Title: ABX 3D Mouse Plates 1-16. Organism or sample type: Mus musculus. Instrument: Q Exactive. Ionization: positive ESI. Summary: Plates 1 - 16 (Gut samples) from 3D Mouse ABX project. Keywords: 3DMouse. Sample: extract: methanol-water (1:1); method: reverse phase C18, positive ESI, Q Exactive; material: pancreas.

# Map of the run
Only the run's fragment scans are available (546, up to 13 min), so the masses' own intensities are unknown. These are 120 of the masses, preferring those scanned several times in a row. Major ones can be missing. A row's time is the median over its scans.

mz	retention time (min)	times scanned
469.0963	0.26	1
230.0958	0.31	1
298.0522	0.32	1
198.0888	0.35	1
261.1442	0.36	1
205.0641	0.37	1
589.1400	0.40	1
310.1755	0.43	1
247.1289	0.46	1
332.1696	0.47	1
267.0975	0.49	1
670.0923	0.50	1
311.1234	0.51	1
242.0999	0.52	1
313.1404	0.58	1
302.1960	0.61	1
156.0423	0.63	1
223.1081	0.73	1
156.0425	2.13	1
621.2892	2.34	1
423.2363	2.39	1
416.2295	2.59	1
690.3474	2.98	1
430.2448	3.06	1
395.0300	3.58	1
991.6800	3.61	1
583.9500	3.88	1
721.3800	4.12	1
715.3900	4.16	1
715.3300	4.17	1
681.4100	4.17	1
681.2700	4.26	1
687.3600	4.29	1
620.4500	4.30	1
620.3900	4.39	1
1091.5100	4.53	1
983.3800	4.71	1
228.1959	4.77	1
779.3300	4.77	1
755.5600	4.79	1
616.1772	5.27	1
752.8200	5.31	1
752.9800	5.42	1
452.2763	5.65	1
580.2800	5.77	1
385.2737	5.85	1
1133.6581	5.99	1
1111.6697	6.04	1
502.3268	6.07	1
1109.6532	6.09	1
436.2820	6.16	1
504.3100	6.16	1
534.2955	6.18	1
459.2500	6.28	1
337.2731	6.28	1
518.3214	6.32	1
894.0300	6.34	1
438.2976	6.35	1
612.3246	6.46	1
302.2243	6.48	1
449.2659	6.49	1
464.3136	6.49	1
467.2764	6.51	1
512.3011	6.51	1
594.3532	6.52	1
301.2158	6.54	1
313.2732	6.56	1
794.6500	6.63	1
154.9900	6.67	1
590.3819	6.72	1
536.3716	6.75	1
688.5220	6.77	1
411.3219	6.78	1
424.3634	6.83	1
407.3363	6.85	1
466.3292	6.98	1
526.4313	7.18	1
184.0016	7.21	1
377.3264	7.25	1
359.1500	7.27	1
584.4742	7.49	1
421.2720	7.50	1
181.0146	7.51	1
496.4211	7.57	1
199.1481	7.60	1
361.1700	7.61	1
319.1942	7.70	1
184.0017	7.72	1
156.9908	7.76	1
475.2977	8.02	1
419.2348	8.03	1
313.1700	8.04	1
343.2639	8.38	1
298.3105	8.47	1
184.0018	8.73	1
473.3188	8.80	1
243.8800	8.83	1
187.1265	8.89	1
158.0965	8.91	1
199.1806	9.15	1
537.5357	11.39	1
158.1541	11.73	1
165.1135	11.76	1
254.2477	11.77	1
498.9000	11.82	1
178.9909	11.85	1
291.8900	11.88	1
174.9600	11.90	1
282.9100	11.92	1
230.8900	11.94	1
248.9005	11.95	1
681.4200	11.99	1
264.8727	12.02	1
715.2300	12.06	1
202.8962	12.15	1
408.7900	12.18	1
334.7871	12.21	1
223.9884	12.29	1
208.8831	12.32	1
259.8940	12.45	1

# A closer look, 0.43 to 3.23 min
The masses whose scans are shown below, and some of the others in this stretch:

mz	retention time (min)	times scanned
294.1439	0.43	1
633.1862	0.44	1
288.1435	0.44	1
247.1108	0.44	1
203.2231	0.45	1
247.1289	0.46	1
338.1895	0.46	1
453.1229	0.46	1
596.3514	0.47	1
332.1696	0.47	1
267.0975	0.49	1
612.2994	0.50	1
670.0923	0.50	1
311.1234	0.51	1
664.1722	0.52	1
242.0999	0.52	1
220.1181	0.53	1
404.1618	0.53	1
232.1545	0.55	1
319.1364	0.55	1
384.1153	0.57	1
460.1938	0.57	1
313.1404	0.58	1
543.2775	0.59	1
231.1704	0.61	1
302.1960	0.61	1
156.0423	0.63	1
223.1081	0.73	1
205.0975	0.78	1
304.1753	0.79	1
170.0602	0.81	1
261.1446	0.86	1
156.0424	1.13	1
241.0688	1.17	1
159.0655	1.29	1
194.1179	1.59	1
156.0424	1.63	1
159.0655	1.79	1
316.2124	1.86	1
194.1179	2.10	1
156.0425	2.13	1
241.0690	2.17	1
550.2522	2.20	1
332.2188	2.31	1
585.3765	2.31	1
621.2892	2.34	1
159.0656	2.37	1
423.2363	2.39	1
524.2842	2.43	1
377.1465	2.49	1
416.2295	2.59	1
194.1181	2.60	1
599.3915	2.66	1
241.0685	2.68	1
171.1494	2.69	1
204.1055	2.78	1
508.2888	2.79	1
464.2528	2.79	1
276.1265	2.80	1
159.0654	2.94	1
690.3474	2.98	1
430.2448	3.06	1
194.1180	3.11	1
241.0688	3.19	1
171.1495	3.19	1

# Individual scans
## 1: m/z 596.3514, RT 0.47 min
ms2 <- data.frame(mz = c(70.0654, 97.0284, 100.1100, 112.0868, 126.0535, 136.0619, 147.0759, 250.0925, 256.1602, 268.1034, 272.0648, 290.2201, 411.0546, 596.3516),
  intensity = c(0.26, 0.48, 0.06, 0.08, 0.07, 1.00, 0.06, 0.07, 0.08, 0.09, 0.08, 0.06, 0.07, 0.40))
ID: Low-mass fragments fit 147.0759 C5H11N2O3+, 136.0619 C5H6N5+, 112.0868 C5H10N3+, 97.0284 C5H5O2+, 70.0654 C4H8N+. Possible markers: 136.0619 (protonated adenine), 70.0654 (proline immonium). No confident formula. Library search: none.

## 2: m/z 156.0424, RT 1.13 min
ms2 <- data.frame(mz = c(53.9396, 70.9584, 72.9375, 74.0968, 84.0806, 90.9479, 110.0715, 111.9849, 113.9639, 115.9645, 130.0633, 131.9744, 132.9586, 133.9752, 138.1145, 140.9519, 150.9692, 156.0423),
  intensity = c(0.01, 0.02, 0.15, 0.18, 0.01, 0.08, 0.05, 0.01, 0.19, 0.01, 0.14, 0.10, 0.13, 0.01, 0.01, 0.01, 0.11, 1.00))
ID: Reads as inorganic or metal-containing ion. This scan alone may not settle the call.

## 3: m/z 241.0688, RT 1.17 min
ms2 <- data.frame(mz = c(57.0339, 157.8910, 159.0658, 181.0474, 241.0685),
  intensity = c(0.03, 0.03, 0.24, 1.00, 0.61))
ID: [M+Na]+ of C9H14O6, probably triacetin, CC(=O)OCC(COC(C)=O)OC(C)=O. Class: Glycerolipids.
Chance of each structure for C9H14O6 [M+Na]+: triacetin, CC(=O)OCC(COC(C)=O)OC(C)=O, p=0.78; something else, p=0.22
Peak assignments: 241.0685: C9H14NaO6+ precursor; 181.0474: C7H10NaO4+ loss of C2H4O2; 159.0658: C7H11O4+ loss of C2H3NaO2

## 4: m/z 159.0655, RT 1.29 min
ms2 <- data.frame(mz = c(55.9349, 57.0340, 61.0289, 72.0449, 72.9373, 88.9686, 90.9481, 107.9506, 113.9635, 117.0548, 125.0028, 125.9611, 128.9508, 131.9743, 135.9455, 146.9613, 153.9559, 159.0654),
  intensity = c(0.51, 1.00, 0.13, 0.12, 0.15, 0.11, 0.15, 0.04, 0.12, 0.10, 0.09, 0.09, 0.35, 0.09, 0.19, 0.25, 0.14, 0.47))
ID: Tentative composition C7H11O4+.

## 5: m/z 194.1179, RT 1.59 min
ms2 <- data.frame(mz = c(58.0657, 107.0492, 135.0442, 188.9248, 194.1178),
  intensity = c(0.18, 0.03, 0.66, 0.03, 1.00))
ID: [M]+ of C11H16NO2; best candidate, uncertain: (4-carboxyphenyl)methyl-trimethylazanium, C[N+](C)(C)Cc1ccc(C(=O)O)cc1.
Chance of each structure for C11H16NO2 [M]+: (4-carboxyphenyl)methyl-trimethylazanium, C[N+](C)(C)Cc1ccc(C(=O)O)cc1, p=0.58; (3-carboxyphenyl)methyl-trimethylazanium, C[N+](C)(C)Cc1cccc(C(=O)O)c1, p=0.06; something else, p=0.36
Peak assignments: 194.1178: C11H16NO2+ precursor; 135.0442: C8H7O2+ loss of C3H9N; 107.0492: C7H7O+ loss of C4H9NO; 58.0657: C3H8N+

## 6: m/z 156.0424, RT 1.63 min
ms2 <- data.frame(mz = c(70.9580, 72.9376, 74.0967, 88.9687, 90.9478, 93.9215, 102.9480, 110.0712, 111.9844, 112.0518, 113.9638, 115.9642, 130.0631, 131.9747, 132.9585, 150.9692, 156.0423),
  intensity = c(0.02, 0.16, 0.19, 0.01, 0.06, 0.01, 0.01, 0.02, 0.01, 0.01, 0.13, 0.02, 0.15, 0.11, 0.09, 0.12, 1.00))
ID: No confident formula. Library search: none.

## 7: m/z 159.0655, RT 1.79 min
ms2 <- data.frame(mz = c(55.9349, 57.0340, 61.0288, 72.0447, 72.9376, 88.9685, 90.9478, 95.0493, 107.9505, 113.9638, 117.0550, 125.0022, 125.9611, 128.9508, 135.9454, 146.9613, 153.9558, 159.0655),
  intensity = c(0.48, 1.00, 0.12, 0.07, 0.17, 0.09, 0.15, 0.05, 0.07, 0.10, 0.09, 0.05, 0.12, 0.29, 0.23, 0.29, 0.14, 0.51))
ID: Tentative composition C7H11O4+.

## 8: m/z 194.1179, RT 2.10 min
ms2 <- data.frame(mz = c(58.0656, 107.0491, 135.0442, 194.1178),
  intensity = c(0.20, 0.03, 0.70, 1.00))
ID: [M]+ of C11H16NO2; best candidate, uncertain: (4-carboxyphenyl)methyl-trimethylazanium, C[N+](C)(C)Cc1ccc(C(=O)O)cc1.
Chance of each structure for C11H16NO2 [M]+: (4-carboxyphenyl)methyl-trimethylazanium, C[N+](C)(C)Cc1ccc(C(=O)O)cc1, p=0.58; (3-carboxyphenyl)methyl-trimethylazanium, C[N+](C)(C)Cc1cccc(C(=O)O)c1, p=0.06; something else, p=0.36
Peak assignments: 194.1178: C11H16NO2+ precursor; 135.0442: C8H7O2+ loss of C3H9N; 107.0491: C7H7O+ loss of C4H9NO; 58.0656: C3H8N+

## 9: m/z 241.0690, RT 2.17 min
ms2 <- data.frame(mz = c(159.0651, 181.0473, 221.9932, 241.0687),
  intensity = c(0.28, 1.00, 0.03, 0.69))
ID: [M+Na]+ of C9H14O6; best candidate, uncertain: triacetin, CC(=O)OCC(COC(C)=O)OC(C)=O.
Chance of each structure for C9H14O6 [M+Na]+: triacetin, CC(=O)OCC(COC(C)=O)OC(C)=O, p=0.62; something else, p=0.38
Peak assignments: 241.0687: C9H14NaO6+ precursor; 181.0473: C7H10NaO4+ loss of C2H4O2; 159.0651: C7H11O4+ loss of C2H3NaO2

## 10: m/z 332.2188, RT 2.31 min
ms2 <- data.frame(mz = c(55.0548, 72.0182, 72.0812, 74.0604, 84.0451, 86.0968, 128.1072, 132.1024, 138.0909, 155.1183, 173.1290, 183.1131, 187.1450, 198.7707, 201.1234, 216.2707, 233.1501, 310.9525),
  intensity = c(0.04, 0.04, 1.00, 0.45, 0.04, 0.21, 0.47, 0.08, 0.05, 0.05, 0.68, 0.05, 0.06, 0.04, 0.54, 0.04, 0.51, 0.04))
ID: C15H30N3O5+; most likely C15H29N3O5 as [M+H]+. No structure assigned. Class: Polypeptides.
Chance of each structure for C15H29N3O5 [M+H]+: Val-Thr-Leu, CC(C)CC(NC(=O)C(NC(=O)C(N)C(C)C)C(C)O)C(=O)O, p=0.16; Val-Thr-Ile, CCC(C)C(NC(=O)C(NC(=O)C(N)C(C)C)C(C)O)C(=O)O, p=0.06; something else, p=0.78
Peak assignments: 233.1501: C10H21N2O4+ loss of C5H9NO; 201.1234: C9H17N2O3+; 187.1450: C9H19N2O2+; 183.1131: C9H15N2O2+; 173.1290: C8H17N2O2+; 155.1183: C8H15N2O+; 138.0909: C8H12NO+; 132.1024: C6H14NO2+; 128.1072: C7H14NO+; 86.0968: C5H12N+; 84.0451: C4H6NO+; 74.0604: C3H8NO+; 72.0812: C4H10N+; 55.0548: C4H7+

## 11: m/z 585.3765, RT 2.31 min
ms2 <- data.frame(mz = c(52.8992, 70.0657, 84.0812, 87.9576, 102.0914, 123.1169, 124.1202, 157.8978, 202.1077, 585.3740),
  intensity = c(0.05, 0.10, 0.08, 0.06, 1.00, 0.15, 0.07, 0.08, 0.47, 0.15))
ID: Tentative composition C30H53N2O9+.
Chance of each structure for C30H52N2O9 [M+H]+: CC1(C)CC(OC(=O)CCC(=O)OC2CC(C)(C)N(CCOC(=O)CCC(=O)O)C(C)(C)C2)CC(C)(C)N1CCO (in silico), p=0.10; something else, p=0.90
Peak assignments: 585.3740: C30H53N2O9+ precursor; 202.1077: C9H16NO4+; 123.1169: C9H15+; 102.0914: C5H12NO+; 84.0812: C5H10N+; 70.0657: C4H8N+

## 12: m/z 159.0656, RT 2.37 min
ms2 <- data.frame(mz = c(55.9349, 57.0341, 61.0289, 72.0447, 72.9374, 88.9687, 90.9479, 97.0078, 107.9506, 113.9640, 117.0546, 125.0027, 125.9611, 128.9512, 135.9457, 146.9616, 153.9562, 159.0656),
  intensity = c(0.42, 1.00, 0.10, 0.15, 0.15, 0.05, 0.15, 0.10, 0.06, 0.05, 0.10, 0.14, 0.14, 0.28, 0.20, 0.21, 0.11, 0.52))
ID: Tentative composition C7H11O4+.

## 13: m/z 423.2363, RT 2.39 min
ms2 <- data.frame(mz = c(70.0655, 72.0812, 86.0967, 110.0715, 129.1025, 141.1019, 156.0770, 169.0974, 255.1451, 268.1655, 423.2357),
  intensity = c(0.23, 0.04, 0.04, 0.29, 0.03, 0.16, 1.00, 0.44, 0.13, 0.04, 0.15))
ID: C19H31N6O5+; most likely C19H30N6O5 as [M+H]+. No structure assigned. Class: Polypeptides.
Chance of each structure for C19H30N6O5 [M+H]+: CC(NC(=O)C1CCCN1)C(=O)NC(C(=O)NC(Cc1cnc[nH]1)C(=O)O)C(C)C (in silico), p=0.13; CC(N)C(=O)N1CCCC1C(=O)NC(C(=O)NC(Cc1cnc[nH]1)C(=O)O)C(C)C (in silico), p=0.08; something else, p=0.79
Peak assignments: 423.2357: C19H31N6O5+ precursor; 268.1655: C13H22N3O3+; 255.1451: C11H19N4O3+; 169.0974: C8H13N2O2+; 156.0770: C6H10N3O2+; 141.1019: C7H13N2O+; 110.0715: C5H8N3+; 86.0967: C5H12N+; 70.0655: C4H8N+

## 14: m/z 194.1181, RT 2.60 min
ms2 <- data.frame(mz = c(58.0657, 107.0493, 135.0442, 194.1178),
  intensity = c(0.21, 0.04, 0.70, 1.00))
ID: [M]+ of C11H16NO2; best candidate, uncertain: (4-carboxyphenyl)methyl-trimethylazanium, C[N+](C)(C)Cc1ccc(C(=O)O)cc1.
Chance of each structure for C11H16NO2 [M]+: (4-carboxyphenyl)methyl-trimethylazanium, C[N+](C)(C)Cc1ccc(C(=O)O)cc1, p=0.58; (3-carboxyphenyl)methyl-trimethylazanium, C[N+](C)(C)Cc1cccc(C(=O)O)c1, p=0.06; something else, p=0.36
Peak assignments: 194.1178: C11H16NO2+ precursor; 135.0442: C8H7O2+ loss of C3H9N; 107.0493: C7H7O+ loss of C4H9NO; 58.0657: C3H8N+

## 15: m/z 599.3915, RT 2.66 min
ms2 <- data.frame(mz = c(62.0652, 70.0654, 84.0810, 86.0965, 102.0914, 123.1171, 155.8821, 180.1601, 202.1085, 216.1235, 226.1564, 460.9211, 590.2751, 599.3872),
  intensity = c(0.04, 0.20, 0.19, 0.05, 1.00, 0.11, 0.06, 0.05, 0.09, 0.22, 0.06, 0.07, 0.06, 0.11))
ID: Low-mass fragments fit 123.1171 C9H15+, 102.0914 C5H12NO+, 86.0965 C5H12N+, 84.0810 C5H10N+, 70.0654 C4H8N+. Possible markers: 84.0810 (lysine or pipecolate immonium), 70.0654 (proline immonium). No confident formula. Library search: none.

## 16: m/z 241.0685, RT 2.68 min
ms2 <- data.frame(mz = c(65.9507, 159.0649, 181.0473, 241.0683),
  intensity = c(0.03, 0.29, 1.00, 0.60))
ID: Tentatively triacetin, CC(=O)OCC(COC(C)=O)OC(C)=O or a related isomer (C9H14O6, [M+Na]+).
Chance of each structure for C9H14O6 [M+Na]+: triacetin, CC(=O)OCC(COC(C)=O)OC(C)=O, p=0.44; dimethyl 3-acetyloxypentanedioate, COC(=O)CC(CC(=O)OC)OC(C)=O, p=0.07; something else, p=0.49
Peak assignments: 241.0683: C9H14NaO6+ precursor; 181.0473: C7H10NaO4+ loss of C2H4O2; 159.0649: C7H11O4+ loss of C2H3NaO2

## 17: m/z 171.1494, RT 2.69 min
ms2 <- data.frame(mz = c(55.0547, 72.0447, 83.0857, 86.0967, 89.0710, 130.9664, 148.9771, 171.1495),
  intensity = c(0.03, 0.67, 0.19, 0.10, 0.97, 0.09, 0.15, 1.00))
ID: C9H19N2O+; most likely C9H18N2O as [M+H]+. No structure assigned.
Chance of each structure for C9H18N2O [M+H]+: 3-Cyclohexyl-1,1-dimethylurea, CN(C)C(=O)NC1CCCCC1, p=0.28; something else, p=0.72
Peak assignments: 171.1495: C9H19N2O+ precursor; 89.0710: C3H9N2O+ loss of C6H10; 86.0967: C5H12N+ loss of C4H7NO; 83.0857: C6H11+ loss of C3H8N2O; 72.0447: C3H6NO+ loss of C6H13N

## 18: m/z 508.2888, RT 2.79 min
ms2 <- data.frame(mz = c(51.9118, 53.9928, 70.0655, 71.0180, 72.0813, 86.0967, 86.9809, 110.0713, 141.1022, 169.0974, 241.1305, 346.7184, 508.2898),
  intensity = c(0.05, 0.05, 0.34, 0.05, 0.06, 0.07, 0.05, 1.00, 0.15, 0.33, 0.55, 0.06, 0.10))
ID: C26H39N5NaO4+; most likely C26H39N5O4 as [M+Na]+. No structure assigned. Another ion of the same compound would help confirm this.
Peak assignments: 508.2898: C26H39N5NaO4+ precursor; 169.0974: C8H13N2O2+; 141.1022: C7H13N2O+; 110.0713: C5H8N3+; 86.0967: C5H12N+; 72.0813: C4H10N+; 70.0655: C4H8N+

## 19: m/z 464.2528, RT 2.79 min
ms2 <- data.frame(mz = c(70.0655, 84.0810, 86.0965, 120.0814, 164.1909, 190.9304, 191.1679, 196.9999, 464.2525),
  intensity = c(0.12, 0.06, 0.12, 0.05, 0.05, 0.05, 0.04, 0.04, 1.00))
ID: C25H35N3NaO4+; most likely C25H35N3O4 as [M+Na]+. No structure assigned. Another ion of the same compound would help confirm this.
Peak assignments: 464.2525: C25H35N3NaO4+ precursor; 191.1679: C13H21N+•; 120.0814: C8H10N+; 86.0965: C5H12N+; 84.0810: C5H10N+; 70.0655: C4H8N+

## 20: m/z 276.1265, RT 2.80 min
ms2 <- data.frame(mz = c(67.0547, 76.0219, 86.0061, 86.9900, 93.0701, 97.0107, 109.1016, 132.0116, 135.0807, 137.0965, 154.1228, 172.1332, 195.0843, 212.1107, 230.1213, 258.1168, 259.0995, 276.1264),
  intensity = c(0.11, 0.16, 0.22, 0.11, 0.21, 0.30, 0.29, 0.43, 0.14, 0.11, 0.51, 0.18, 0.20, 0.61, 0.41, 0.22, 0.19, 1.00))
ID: [M+H]+ of C12H21NO4S; best candidate, uncertain: 2-(7-carboxyheptyl)-1,3-thiazolidine-4-carboxylic acid, O=C(O)CCCCCCCC1NC(C(=O)O)CS1. Class: Carboxylic acids and derivatives.
Chance of each structure for C12H21NO4S [M+H]+: 2-(7-carboxyheptyl)-1,3-thiazolidine-4-carboxylic acid, O=C(O)CCCCCCCC1NC(C(=O)O)CS1, p=0.68; something else, p=0.32
Peak assignments: 276.1264: C12H22NO4S+ precursor; 259.0995: C12H19O4S+ loss of NH3; 258.1168: C12H20NO3S+ loss of H2O; 230.1213: C11H20NO2S+ loss of CH2O2; 212.1107: C11H18NOS+ loss of CH2O2 + H2O; 195.0843: C11H15OS+; 172.1332: C9H18NO2+; 154.1228: C9H16NO+; 137.0965: C9H13O+; 135.0807: C9H11O+; 132.0116: C4H6NO2S+; 109.1016: C8H13+; 97.0107: C5H5S+; 93.0701: C7H9+; 86.9900: C3H3OS+; 86.0061: C3H4NS+; 76.0219: C2H6NS+; 67.0547: C5H7+

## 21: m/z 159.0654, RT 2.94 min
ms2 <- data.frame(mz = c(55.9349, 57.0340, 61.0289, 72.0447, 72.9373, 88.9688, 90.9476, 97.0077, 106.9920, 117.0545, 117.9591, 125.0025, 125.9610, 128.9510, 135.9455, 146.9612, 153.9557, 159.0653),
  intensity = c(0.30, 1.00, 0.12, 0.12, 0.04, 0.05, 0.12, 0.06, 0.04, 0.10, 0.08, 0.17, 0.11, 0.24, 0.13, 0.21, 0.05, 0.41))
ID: Tentative composition C7H11O4+.

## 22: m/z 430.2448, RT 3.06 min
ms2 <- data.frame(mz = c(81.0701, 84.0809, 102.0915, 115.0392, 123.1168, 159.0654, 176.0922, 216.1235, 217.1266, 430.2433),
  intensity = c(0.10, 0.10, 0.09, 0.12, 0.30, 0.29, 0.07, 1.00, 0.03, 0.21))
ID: [M+H]+ of C21H35NO8, probably COC(=O)CCC(=O)OCCN1C(C)(C)CC(OC(=O)CCC(=O)OC)CC1(C)C. Class: Carboxylic acids and derivatives.
Chance of each structure for C21H35NO8 [M+H]+: COC(=O)CCC(=O)OCCN1C(C)(C)CC(OC(=O)CCC(=O)OC)CC1(C)C, p=0.78; something else, p=0.22
Peak assignments: 430.2433: C21H36NO8+ precursor; 216.1235: C10H18NO4+; 176.0922: C7H14NO4+; 159.0654: C7H11O4+ (*CCOC(=O)CCC(=O)OC); 123.1168: C9H15+; 115.0392: C5H7O3+ (*C(=O)CCC(=O)OC); 102.0915: C5H12NO+; 84.0809: C5H10N+ tetrahydropyridinium (piperidine type); 81.0701: C6H9+

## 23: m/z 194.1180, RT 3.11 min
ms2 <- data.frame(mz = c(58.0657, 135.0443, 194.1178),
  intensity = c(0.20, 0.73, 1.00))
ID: [M]+ of C11H16NO2; best candidate, uncertain: (4-carboxyphenyl)methyl-trimethylazanium, C[N+](C)(C)Cc1ccc(C(=O)O)cc1.
Chance of each structure for C11H16NO2 [M]+: (4-carboxyphenyl)methyl-trimethylazanium, C[N+](C)(C)Cc1ccc(C(=O)O)cc1, p=0.58; (3-carboxyphenyl)methyl-trimethylazanium, C[N+](C)(C)Cc1cccc(C(=O)O)c1, p=0.06; something else, p=0.36
Peak assignments: 194.1178: C11H16NO2+ precursor; 135.0443: C8H7O2+ loss of C3H9N; 58.0657: C3H8N+

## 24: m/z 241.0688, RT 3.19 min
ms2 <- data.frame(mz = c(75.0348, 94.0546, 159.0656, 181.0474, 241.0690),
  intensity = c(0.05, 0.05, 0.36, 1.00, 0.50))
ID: [M+Na]+ of C9H14O6; best candidate, uncertain: triacetin, CC(=O)OCC(COC(C)=O)OC(C)=O.
Chance of each structure for C9H14O6 [M+Na]+: triacetin, CC(=O)OCC(COC(C)=O)OC(C)=O, p=0.66; dimethyl 3-acetyloxypentanedioate, COC(=O)CC(CC(=O)OC)OC(C)=O, p=0.03; something else, p=0.31
Peak assignments: 241.0690: C9H14NaO6+ precursor; 181.0474: C7H10NaO4+ loss of C2H4O2; 159.0656: C7H11O4+ loss of C2H3NaO2

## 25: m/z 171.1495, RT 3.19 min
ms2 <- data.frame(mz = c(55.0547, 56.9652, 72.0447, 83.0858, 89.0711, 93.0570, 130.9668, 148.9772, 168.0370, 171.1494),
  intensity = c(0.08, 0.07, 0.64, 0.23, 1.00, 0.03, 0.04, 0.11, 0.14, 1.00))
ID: C9H19N2O+; most likely C9H18N2O as [M+H]+. No structure assigned.
Chance of each structure for C9H18N2O [M+H]+: 3-Cyclohexyl-1,1-dimethylurea, CN(C)C(=O)NC1CCCCC1, p=0.28; something else, p=0.72
Peak assignments: 171.1494: C9H19N2O+ precursor; 89.0711: C3H9N2O+ loss of C6H10; 83.0858: C6H11+ loss of C3H8N2O; 72.0447: C3H6NO+ loss of C6H13N; 55.0547: C4H7+

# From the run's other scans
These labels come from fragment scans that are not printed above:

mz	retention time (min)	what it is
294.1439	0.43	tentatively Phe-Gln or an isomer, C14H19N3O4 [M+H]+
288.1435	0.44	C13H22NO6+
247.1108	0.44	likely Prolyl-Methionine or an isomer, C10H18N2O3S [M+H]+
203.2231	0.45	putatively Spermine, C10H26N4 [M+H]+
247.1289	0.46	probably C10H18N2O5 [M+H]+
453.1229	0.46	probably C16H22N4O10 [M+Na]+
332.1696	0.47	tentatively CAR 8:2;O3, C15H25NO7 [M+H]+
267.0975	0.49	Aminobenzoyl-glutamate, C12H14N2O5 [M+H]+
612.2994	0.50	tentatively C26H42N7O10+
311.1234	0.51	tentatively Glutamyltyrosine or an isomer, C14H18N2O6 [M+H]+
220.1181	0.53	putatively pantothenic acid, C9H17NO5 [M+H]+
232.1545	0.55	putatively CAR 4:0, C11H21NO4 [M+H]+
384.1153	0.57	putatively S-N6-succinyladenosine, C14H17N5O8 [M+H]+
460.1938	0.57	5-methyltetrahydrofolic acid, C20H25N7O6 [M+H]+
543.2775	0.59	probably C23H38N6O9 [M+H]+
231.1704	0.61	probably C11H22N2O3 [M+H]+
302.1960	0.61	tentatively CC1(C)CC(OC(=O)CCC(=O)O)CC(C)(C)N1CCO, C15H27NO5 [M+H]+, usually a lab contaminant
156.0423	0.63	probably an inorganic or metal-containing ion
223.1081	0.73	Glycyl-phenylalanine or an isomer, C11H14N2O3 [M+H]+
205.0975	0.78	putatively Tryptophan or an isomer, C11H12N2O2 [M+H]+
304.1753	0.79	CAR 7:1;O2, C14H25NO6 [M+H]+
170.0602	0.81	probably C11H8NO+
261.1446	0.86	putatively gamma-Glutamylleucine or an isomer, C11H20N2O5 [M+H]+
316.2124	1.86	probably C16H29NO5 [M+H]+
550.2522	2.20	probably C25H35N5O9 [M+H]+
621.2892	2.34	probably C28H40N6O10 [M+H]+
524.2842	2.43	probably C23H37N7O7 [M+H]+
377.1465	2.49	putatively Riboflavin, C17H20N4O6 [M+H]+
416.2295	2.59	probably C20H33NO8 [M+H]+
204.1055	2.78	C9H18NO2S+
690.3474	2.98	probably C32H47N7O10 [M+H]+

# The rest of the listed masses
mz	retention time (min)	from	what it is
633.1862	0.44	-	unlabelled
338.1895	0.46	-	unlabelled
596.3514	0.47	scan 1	unlabelled
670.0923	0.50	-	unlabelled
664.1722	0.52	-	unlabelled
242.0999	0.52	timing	probably [M+Na]+ of the molecule that gives 220.1181 (putatively pantothenic acid)
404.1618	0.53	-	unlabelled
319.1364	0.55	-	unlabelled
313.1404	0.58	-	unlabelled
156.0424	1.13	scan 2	probably an inorganic or metal-containing ion
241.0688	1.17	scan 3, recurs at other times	likely triacetin, C9H14O6 [M+Na]+ (perhaps background, or a peak's tail)
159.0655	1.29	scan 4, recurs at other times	tentatively C7H11O4+ (perhaps background, or a peak's tail)
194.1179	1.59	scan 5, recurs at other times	tentatively (4-carboxyphenyl)methyl-trimethylazanium, C11H16NO2 [M]+, usually a lab contaminant (perhaps background, or a peak's tail)
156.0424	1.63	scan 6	unlabelled
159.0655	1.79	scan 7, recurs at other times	tentatively C7H11O4+ (perhaps background, or a peak's tail)
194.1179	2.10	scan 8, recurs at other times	tentatively (4-carboxyphenyl)methyl-trimethylazanium, C11H16NO2 [M]+, usually a lab contaminant (perhaps background, or a peak's tail)
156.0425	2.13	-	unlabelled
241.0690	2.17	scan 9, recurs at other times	tentatively triacetin, C9H14O6 [M+Na]+ (perhaps background, or a peak's tail)
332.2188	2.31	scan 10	probably C15H29N3O5 [M+H]+
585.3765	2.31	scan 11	tentatively C30H53N2O9+
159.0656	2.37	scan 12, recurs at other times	tentatively C7H11O4+ (perhaps background, or a peak's tail)
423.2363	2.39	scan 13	probably C19H30N6O5 [M+H]+
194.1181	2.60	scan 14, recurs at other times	tentatively (4-carboxyphenyl)methyl-trimethylazanium, C11H16NO2 [M]+, usually a lab contaminant (perhaps background, or a peak's tail)
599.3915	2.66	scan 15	unlabelled
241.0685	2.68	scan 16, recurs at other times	tentatively triacetin or an isomer, C9H14O6 [M+Na]+ (perhaps background, or a peak's tail)
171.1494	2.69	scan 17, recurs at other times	probably C9H18N2O [M+H]+ (perhaps background, or a peak's tail)
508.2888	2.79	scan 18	probably C26H39N5O4 [M+Na]+
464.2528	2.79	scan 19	probably C25H35N3O4 [M+Na]+
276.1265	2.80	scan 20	tentatively 2-(7-carboxyheptyl)-1,3-thiazolidine-4-carboxylic acid, C12H21NO4S [M+H]+
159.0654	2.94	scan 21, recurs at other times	tentatively C7H11O4+ (perhaps background, or a peak's tail)
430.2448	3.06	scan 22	likely COC(=O)CCC(=O)OCCN1C(C)(C)CC(OC(=O)CCC(=O)OC)CC1(C)C, C21H35NO8 [M+H]+, usually a lab contaminant
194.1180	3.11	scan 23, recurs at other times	tentatively (4-carboxyphenyl)methyl-trimethylazanium, C11H16NO2 [M]+, usually a lab contaminant (perhaps background, or a peak's tail)
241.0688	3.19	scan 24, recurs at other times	tentatively triacetin, C9H14O6 [M+Na]+ (perhaps background, or a peak's tail)
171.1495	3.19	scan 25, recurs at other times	probably C9H18N2O [M+H]+ (perhaps background, or a peak's tail)

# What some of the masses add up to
- At 0.53 min, 2 masses probably come from one molecule, putatively pantothenic acid (C9H17NO5): 220.1181 [M+H]+ and 242.0999 [M+Na]+.